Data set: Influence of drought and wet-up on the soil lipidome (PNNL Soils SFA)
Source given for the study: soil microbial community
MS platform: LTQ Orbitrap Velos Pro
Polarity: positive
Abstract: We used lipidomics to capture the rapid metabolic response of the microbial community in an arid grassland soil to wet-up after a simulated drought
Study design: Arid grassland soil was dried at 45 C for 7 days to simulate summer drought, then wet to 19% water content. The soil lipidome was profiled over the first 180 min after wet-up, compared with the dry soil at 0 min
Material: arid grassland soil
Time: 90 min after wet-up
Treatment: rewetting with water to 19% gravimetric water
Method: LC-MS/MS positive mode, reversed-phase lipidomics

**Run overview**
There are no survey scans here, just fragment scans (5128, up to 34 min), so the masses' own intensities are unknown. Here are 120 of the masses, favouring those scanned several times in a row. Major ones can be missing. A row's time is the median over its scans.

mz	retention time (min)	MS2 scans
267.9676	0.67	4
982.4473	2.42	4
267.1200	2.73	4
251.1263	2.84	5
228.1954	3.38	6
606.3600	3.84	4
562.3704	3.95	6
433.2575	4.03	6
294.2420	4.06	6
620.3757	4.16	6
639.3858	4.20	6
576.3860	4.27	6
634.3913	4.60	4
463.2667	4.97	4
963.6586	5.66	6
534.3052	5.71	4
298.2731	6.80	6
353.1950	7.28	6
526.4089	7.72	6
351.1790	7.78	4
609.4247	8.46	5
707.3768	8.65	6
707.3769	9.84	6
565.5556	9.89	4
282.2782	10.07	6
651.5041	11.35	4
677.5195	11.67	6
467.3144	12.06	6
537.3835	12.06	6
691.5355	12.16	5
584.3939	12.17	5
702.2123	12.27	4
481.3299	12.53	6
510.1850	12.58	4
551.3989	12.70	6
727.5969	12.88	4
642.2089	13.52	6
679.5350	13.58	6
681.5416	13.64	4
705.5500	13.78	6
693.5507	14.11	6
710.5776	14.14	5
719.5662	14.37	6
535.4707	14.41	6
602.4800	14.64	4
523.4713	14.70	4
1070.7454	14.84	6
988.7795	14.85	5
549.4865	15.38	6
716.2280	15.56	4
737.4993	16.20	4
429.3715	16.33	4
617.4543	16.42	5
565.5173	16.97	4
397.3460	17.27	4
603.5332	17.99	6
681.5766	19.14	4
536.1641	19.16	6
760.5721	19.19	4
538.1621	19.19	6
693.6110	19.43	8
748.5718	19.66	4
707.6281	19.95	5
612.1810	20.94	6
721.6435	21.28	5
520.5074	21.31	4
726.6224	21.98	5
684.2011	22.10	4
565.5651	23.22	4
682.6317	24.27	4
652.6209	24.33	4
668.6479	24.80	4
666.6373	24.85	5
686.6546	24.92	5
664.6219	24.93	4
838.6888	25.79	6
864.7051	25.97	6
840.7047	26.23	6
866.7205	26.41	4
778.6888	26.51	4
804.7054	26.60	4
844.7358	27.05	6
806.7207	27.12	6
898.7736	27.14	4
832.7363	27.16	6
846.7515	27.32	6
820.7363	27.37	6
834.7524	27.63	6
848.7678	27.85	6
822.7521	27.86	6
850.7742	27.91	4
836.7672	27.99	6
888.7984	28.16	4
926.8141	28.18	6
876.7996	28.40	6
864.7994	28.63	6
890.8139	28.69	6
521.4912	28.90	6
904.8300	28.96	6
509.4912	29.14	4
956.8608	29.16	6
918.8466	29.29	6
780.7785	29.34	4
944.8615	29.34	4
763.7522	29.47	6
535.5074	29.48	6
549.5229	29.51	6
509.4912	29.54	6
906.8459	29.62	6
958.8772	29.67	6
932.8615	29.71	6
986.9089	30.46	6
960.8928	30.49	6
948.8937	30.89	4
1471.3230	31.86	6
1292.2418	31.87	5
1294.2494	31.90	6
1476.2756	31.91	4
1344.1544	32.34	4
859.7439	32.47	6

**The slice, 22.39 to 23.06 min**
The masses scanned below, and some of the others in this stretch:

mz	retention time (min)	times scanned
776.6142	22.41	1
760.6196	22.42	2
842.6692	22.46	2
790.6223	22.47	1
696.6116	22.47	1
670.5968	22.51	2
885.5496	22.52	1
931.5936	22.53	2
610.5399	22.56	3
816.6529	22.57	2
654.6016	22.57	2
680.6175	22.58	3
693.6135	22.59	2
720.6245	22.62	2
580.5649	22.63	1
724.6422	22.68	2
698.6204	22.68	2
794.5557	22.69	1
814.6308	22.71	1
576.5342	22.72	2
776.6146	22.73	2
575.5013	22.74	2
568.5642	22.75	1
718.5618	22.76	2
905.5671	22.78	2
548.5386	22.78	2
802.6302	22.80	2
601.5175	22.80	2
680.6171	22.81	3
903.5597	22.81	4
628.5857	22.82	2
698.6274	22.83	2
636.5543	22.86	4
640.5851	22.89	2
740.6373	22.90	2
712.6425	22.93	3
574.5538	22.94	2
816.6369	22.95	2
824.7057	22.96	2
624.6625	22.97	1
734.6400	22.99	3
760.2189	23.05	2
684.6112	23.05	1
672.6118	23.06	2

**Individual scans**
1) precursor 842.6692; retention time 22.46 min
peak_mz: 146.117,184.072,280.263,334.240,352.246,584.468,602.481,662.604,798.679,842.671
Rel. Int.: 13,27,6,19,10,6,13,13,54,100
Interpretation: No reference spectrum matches. No confident formula. Mass differences fit CO2 to 798.679, C6H12O6 to 662.604. By mass alone: 146.117 C7H16NO2+.

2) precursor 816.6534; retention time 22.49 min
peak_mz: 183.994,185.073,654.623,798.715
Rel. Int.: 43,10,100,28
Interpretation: Tentative composition C46H90NO10+. This scan alone may not settle the call.

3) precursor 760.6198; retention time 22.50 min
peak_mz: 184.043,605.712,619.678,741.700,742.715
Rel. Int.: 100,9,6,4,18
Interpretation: A weak lead: PA O-40:2, C43H83O7P, [M+NH4]+.

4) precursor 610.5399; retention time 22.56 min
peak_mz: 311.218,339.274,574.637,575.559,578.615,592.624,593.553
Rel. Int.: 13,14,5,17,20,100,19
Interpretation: Likely inorganic or metal-containing ion.

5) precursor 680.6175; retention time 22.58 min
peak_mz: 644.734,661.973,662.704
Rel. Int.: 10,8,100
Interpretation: Composition C42H82NO5+; not identified further. This scan alone may not settle the call. Some main peaks are unassigned, so the spectrum may be mixed.

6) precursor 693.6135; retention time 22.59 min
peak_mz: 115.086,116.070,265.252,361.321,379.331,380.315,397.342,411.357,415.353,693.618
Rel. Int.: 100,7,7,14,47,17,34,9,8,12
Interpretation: C42H81N2O5+; most likely C42H80N2O5 as [M+H]+. No structure assigned. Class: Carboxylic acids and derivatives.
Peak formulas, by exact mass: 693.618 = precursor; 415.353 = C23H47N2O4+; 411.357 = C24H47N2O3+; 397.342 = C23H45N2O3+; 380.315 = C23H42NO3+; 379.331 = C23H43N2O2+; 361.321 = C23H41N2O+; 265.252 = C18H33O+; 116.070 = C5H10NO2+; 115.086 = C5H11N2O+
Ranked candidates for C42H80N2O5 [M+H]+: CCCCCCCCCCCCCCCC(CC(=O)NC(CCCN)C(=O)O)OC(=O)CCCCCCCCCC1CC1CCCCCC: 0.24; CCCCCCCCCC=CCCCCCCCC(=O)OC(CCCCCCCCC)CCCCCCCC(=O)NC(CCCN)C(=O)O: 0.03; CCCCCCCCC=CCCCCCCCCC(=O)OC(CCCCCCCCCCCCCCC)CC(=O)NC(CCCN)C(=O)O (in silico): 0.03; not listed: 0.70

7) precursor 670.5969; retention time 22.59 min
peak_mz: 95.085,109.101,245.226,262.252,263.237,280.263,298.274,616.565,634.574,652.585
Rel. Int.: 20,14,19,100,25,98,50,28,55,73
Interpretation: A weak lead: Cer 40:1;O5, C40H79NO6, [M+H]+.
Peak formulas, by exact mass: 652.585 = C40H78NO5+ (H2O lost); 634.574 = C40H76NO4+ (2 H2O lost); 616.565 = C40H74NO3+ (3 H2O lost); 298.274 = C18H36NO2+; 280.263 = C18H34NO+; 263.237 = C18H31O+; 262.252 = C18H32N+; 245.226 = C18H29+; 109.101 = C8H13+; 95.085 = C7H11+

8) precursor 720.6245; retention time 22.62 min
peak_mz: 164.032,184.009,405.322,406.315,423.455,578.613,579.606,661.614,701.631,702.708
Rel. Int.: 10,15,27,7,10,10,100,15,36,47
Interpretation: Tentative composition C41H87NO6P+. This scan alone may not settle the call.

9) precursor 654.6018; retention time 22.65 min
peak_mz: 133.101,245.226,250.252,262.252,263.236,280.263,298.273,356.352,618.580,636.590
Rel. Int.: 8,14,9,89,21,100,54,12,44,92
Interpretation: C40H80NO5+; most likely C40H79NO5 as [M+H]+. No structure assigned.
Peak formulas, by exact mass: 636.590 = C40H78NO4+ (H2O lost); 618.580 = C40H76NO3+ (2 H2O lost); 356.352 = C22H46NO2+; 298.273 = C18H36NO2+; 280.263 = C18H34NO+; 263.236 = C18H31O+; 262.252 = C18H32N+; 250.252 = C17H32N+; 245.226 = C18H29+; 133.101 = C10H13+

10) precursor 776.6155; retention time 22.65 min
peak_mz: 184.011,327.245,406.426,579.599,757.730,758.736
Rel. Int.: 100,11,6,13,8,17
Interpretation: Tentative composition C43H87NO8P+. This scan alone may not settle the call.

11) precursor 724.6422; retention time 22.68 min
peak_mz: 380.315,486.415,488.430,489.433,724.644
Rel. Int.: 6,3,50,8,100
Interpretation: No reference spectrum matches. Formula candidates: C44H86NO6+ 0.87. If C44H86NO6+: assigned ions: 488.430 C28H58NO5+, 486.415 C28H56NO5+, 380.315 C23H42NO3+.

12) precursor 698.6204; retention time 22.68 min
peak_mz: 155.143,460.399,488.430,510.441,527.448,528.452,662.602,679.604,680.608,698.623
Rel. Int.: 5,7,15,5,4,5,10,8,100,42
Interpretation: Likely inorganic or metal-containing ion. This scan alone may not settle the call.

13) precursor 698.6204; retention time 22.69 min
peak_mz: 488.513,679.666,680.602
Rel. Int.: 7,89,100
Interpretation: Likely inorganic or metal-containing ion.

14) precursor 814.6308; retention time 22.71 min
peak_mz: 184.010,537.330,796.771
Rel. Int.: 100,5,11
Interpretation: Tentative composition C46H89NO8P+. This scan alone may not settle the call.

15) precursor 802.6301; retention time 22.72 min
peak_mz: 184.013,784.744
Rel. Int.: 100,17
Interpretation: Tentative composition C45H89NO8P+.

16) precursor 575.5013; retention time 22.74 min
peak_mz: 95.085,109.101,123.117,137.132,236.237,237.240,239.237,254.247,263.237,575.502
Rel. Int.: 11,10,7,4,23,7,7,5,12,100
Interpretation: Composition C37H67O4+; not identified further. Class: Glycerolipids.
Peak formulas, by exact mass: 575.502 = precursor; 263.237 = C18H31O+; 239.237 = C16H31O+; 137.132 = C10H17+; 123.117 = C9H15+; 109.101 = C8H13+; 95.085 = C7H11+

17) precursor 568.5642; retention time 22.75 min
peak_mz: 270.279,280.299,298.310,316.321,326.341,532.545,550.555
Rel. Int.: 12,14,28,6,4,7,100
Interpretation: A weak lead: Cer 36:0;O2, C36H73NO3, [M+H]+.
Peak formulas, by exact mass: 550.555 = C36H72NO2+ (H2O lost); 532.545 = C36H70NO+ (2 H2O lost); 326.341 = C21H44NO+; 316.321 = C19H42NO2+; 298.310 = C19H40NO+; 280.299 = C19H38N+; 270.279 = C17H36NO+

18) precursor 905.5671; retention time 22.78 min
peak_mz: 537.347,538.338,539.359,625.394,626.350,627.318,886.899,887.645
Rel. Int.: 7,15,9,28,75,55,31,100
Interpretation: Tentative composition C55H75N4O7+. The selected precursor is its M+2 isotope peak.

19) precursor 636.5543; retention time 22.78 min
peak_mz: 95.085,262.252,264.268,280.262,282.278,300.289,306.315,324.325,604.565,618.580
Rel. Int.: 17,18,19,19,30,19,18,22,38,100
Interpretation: Composition C39H74NO5+; not identified further.
Peak formulas, by exact mass: 324.325 = C21H42NO+; 306.315 = C21H40N+; 300.289 = C18H38NO2+; 282.278 = C18H36NO+; 280.262 = C18H34NO+; 264.268 = C18H34N+; 262.252 = C18H32N+; 95.085 = C7H11+

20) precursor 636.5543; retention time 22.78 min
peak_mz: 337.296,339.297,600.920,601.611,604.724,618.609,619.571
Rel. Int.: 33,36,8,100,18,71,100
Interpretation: Tentative composition C39H74NO5+. This scan alone may not settle the call. Some main peaks are unassigned, so the spectrum may be mixed.

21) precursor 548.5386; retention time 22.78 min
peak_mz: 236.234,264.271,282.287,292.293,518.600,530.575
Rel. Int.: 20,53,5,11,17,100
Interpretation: Tentative composition C36H70NO2+. Some main peaks are unassigned, so the spectrum may be mixed.

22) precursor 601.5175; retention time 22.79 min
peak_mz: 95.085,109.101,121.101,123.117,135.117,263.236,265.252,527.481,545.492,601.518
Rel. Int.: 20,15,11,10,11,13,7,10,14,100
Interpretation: C39H69O4+; most likely C39H70O5 as [M+H-H2O]+. No structure assigned.
Peak formulas, by exact mass: 601.518 = precursor; 545.492 = C36H65O3+ (C3H4O lost); 527.481 = C36H63O2+ (C3H6O2 lost); 265.252 = C18H33O+; 263.236 = C18H31O+; 135.117 = C10H15+; 123.117 = C9H15+; 121.101 = C9H13+; 109.101 = C8H13+; 95.085 = C7H11+

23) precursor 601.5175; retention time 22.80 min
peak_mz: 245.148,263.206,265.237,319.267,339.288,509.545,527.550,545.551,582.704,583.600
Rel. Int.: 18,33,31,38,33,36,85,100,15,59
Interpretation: Tentative composition C39H69O4+. This scan alone may not settle the call. Some main peaks are unassigned, so the spectrum may be mixed.

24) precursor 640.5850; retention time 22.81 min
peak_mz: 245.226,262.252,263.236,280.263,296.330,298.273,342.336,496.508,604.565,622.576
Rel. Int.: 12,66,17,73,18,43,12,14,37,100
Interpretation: A weak lead: Cer 39:1;O4, C39H77NO5, [M+H]+.
Peak formulas, by exact mass: 622.576 = C39H76NO4+ (H2O lost); 604.565 = C39H74NO3+ (2 H2O lost); 496.508 = C32H66NO2+ (C7H12O3 lost); 342.336 = C21H44NO2+; 298.273 = C18H36NO2+; 296.330 = C20H42N+; 280.263 = C18H34NO+; 263.236 = C18H31O+; 262.252 = C18H32N+; 245.226 = C18H29+

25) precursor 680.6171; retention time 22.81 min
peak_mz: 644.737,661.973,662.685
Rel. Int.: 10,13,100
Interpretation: Likely inorganic or metal-containing ion.

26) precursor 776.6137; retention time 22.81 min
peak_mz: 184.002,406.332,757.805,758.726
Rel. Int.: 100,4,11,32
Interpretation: Tentative composition C43H87NO8P+.

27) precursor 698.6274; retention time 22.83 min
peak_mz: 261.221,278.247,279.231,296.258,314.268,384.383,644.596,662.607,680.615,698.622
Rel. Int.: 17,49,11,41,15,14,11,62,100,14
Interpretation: C42H84NO6+; most likely C42H83NO6 as [M+H]+. No structure assigned.
Peak formulas, by exact mass: 698.622 = precursor; 680.615 = C42H82NO5+ (H2O lost); 662.607 = C42H80NO4+ (2 H2O lost); 644.596 = C42H78NO3+ (3 H2O lost); 384.383 = C24H50NO2+; 314.268 = C18H36NO3+; 296.258 = C18H34NO2+; 279.231 = C18H31O2+; 278.247 = C18H32NO+; 261.221 = C18H29O+

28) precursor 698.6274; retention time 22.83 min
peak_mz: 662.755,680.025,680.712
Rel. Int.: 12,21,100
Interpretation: Tentative composition C42H84NO6+. Another ion of the same compound would help confirm this. Some main peaks are unassigned, so the spectrum may be mixed.

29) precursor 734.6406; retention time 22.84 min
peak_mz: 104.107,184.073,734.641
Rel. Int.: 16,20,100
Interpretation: A weak lead: PC O-34:0, C42H88NO6P, [M+H]+.
Peak formulas, by exact mass: 734.641 = precursor; 184.073 = C5H15NO4P+; 104.107 = C5H14NO+

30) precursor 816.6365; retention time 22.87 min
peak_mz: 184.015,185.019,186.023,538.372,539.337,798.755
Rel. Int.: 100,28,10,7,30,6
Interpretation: A weak lead: PC 38:2, C46H88NO8P, [M+H]+. The selected precursor is its M+2 isotope peak.

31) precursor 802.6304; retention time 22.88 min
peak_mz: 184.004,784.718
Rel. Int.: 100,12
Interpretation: Tentative composition C45H89NO8P+.

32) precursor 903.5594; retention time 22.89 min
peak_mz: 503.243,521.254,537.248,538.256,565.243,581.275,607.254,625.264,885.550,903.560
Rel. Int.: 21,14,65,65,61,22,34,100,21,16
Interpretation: [M+H]+ of C55H74N4O7; a weak lead is C=Cc1c(C)c2cc3nc(c4c5nc(cc6[nH]c(cc1[nH]2)c(C)c6CC)C(C)=C5C(=O)OC4(O)C(=O)OC)C(CCC(=O)OCC=C(C)CCCC(C)CCCC(C)CCCC(C)C)C3C or something close to it. Class: Tetrapyrroles and derivatives.
Peak formulas, by exact mass: 903.560 = precursor; 885.550 = C55H73N4O6+ (H2O lost); 625.264 = C35H37N4O7+; 607.254 = C35H35N4O6+; 581.275 = C34H37N4O5+; 565.243 = C33H33N4O5+; 537.248 = C32H33N4O4+

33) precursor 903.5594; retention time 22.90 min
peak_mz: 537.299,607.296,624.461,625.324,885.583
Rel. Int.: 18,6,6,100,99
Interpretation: [M+H]+ of C55H74N4O7; a weak lead is C=Cc1c(C)c2cc3nc(c4c5nc(cc6[nH]c(cc1[nH]2)c(C)c6CC)C(C)=C5C(=O)OC4(O)C(=O)OC)C(CCC(=O)OCC=C(C)CCCC(C)CCCC(C)CCCC(C)C)C3C or something close to it. This scan alone may not settle the call.
Peak formulas, by exact mass: 625.324 = C38H45N2O6+; 624.461 = C39H62NO5+

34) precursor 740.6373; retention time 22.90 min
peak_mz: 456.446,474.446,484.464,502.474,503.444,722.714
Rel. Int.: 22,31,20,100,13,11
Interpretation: Composition C44H86NO7+; not identified further. This scan alone may not settle the call.
Peak formulas, by exact mass: 502.474 = C34H62O2+•

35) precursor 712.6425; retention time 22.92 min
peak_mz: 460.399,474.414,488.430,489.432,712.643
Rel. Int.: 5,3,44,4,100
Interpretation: Tentative composition C43H86NO6+.
Peak formulas, by exact mass: 712.643 = precursor; 488.430 = C28H58NO5+; 474.414 = C27H56NO5+; 460.399 = C26H54NO5+

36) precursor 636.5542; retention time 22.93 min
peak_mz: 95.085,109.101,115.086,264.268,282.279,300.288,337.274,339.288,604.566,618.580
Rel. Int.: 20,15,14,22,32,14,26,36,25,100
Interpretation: Comes out with scan 22, and together they fit one molecule, C39H70O5, as [M+H-H2O]+ there and [M+NH4]+ here. The ion is then C39H74NO5+.
Peak formulas, by exact mass: 339.288 = C21H39O3+; 337.274 = C21H37O3+; 300.288 = C18H38NO2+; 282.279 = C18H36NO+; 264.268 = C18H34N+; 109.101 = C8H13+; 95.085 = C7H11+

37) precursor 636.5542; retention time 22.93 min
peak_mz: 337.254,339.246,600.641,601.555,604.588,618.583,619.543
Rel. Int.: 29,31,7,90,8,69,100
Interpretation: Appears at about the same time as scan 22, and together they fit one molecule, C39H70O5, as [M+H-H2O]+ there and [M+NH4]+ here. So this ion is probably C39H74NO5+.

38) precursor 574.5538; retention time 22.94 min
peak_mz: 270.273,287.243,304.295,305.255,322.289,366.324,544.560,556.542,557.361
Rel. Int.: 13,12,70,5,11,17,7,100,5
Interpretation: Tentative composition C38H72NO2+. This scan alone may not settle the call. Some main peaks are unassigned, so the spectrum may be mixed.

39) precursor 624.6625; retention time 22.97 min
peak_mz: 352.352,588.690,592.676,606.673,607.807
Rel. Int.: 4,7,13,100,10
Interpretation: Likely inorganic or metal-containing ion. This scan alone may not settle the call.

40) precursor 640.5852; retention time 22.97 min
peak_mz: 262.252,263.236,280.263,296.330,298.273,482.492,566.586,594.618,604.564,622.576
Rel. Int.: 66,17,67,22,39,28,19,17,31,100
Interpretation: A weak lead: Cer 39:1;O4, C39H77NO5, [M+H]+.
Peak formulas, by exact mass: 622.576 = C39H76NO4+ (H2O lost); 604.564 = C39H74NO3+ (2 H2O lost); 566.586 = C37H76NO2+ (C2H2O3 lost); 482.492 = C31H64NO2+ (C8H14O3 lost); 298.273 = C18H36NO2+; 296.330 = C20H42N+; 280.263 = C18H34NO+; 263.236 = C18H31O+; 262.252 = C18H32N+

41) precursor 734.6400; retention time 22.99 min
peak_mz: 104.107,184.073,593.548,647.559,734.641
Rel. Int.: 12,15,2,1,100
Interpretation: A weak lead: PC O-34:0, C42H88NO6P, [M+H]+.
Peak formulas, by exact mass: 734.641 = precursor; 184.073 = C5H15NO4P+; 104.107 = C5H14NO+

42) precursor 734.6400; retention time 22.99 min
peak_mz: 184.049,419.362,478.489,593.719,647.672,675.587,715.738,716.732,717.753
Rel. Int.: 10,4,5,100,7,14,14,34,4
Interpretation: Tentative composition C42H89NO6P+. This scan alone may not settle the call.

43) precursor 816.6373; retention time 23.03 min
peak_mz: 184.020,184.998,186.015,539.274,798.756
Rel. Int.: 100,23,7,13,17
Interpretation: Tentative composition C46H89NO8P+. The selected precursor is its M+2 isotope peak.

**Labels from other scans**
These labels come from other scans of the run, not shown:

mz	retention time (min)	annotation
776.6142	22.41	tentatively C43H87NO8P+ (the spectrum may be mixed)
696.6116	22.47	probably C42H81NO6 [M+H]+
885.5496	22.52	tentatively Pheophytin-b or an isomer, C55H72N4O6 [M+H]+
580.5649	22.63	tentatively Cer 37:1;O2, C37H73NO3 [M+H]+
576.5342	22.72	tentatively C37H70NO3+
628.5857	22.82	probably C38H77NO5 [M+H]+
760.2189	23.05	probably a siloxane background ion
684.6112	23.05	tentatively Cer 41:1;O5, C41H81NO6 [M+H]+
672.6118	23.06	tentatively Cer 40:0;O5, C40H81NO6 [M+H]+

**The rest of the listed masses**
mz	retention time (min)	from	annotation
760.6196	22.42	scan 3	tentatively PA O-40:2, C43H83O7P [M+NH4]+
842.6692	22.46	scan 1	unknown
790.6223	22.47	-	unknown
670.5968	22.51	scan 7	tentatively Cer 40:1;O5, C40H79NO6 [M+H]+
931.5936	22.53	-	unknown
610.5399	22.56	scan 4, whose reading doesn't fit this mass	unknown
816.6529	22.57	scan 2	tentatively C46H90NO10+
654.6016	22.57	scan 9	probably C40H79NO5 [M+H]+
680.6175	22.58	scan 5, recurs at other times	probably C42H82NO5+ (the spectrum may be mixed) (perhaps background, or a peak's tail)
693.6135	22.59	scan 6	probably C42H80N2O5 [M+H]+
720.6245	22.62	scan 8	tentatively C41H87NO6P+
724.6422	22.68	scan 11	unknown
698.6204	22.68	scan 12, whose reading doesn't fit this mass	unknown
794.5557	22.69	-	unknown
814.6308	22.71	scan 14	tentatively C46H89NO8P+
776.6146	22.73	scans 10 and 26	tentatively C43H87NO8P+
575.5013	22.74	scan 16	C37H67O4+
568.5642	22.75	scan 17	tentatively Cer 36:0;O2, C36H73NO3 [M+H]+
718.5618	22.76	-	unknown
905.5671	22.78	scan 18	perhaps an isotope peak of C55H75N4O7+
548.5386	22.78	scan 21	tentatively C36H70NO2+ (the spectrum may be mixed)
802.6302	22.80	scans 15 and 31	tentatively C45H89NO8P+
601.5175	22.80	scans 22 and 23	probably C39H70O5 [M+H-H2O]+
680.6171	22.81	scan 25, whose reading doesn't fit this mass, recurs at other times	unknown (perhaps background, or a peak's tail)
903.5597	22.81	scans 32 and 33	tentatively C=Cc1c(C)c2cc3nc(c4c5nc(cc6[nH]c(cc1[nH]2)c(C)c6CC)C(C)=C5C(=O)OC4(O)C(=O)OC)C(CCC(=O)OCC=C(C)CCCC(C)CCCC(C)CCCC(C)C)C3C or an isomer, C55H74N4O7 [M+H]+
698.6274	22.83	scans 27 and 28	probably C42H83NO6 [M+H]+
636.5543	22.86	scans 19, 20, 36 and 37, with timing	probably [M+NH4]+ of the molecule that gives 601.5175 (C39H70O5)
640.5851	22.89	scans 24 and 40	tentatively Cer 39:1;O4, C39H77NO5 [M+H]+
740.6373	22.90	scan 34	probably C44H86NO7+
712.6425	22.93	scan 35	tentatively C43H86NO6+
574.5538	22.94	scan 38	tentatively C38H72NO2+ (the spectrum may be mixed)
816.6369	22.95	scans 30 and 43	perhaps an isotope peak of C46H89NO8P+
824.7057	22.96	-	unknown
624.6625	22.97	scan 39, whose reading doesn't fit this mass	unknown
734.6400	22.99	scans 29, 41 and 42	tentatively PC O-34:0, C42H88NO6P [M+H]+

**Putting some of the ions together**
- At 22.80 min, 2 masses probably come from one molecule, C39H70O5: 601.5175 [M+H-H2O]+ and 636.5543 [M+NH4]+.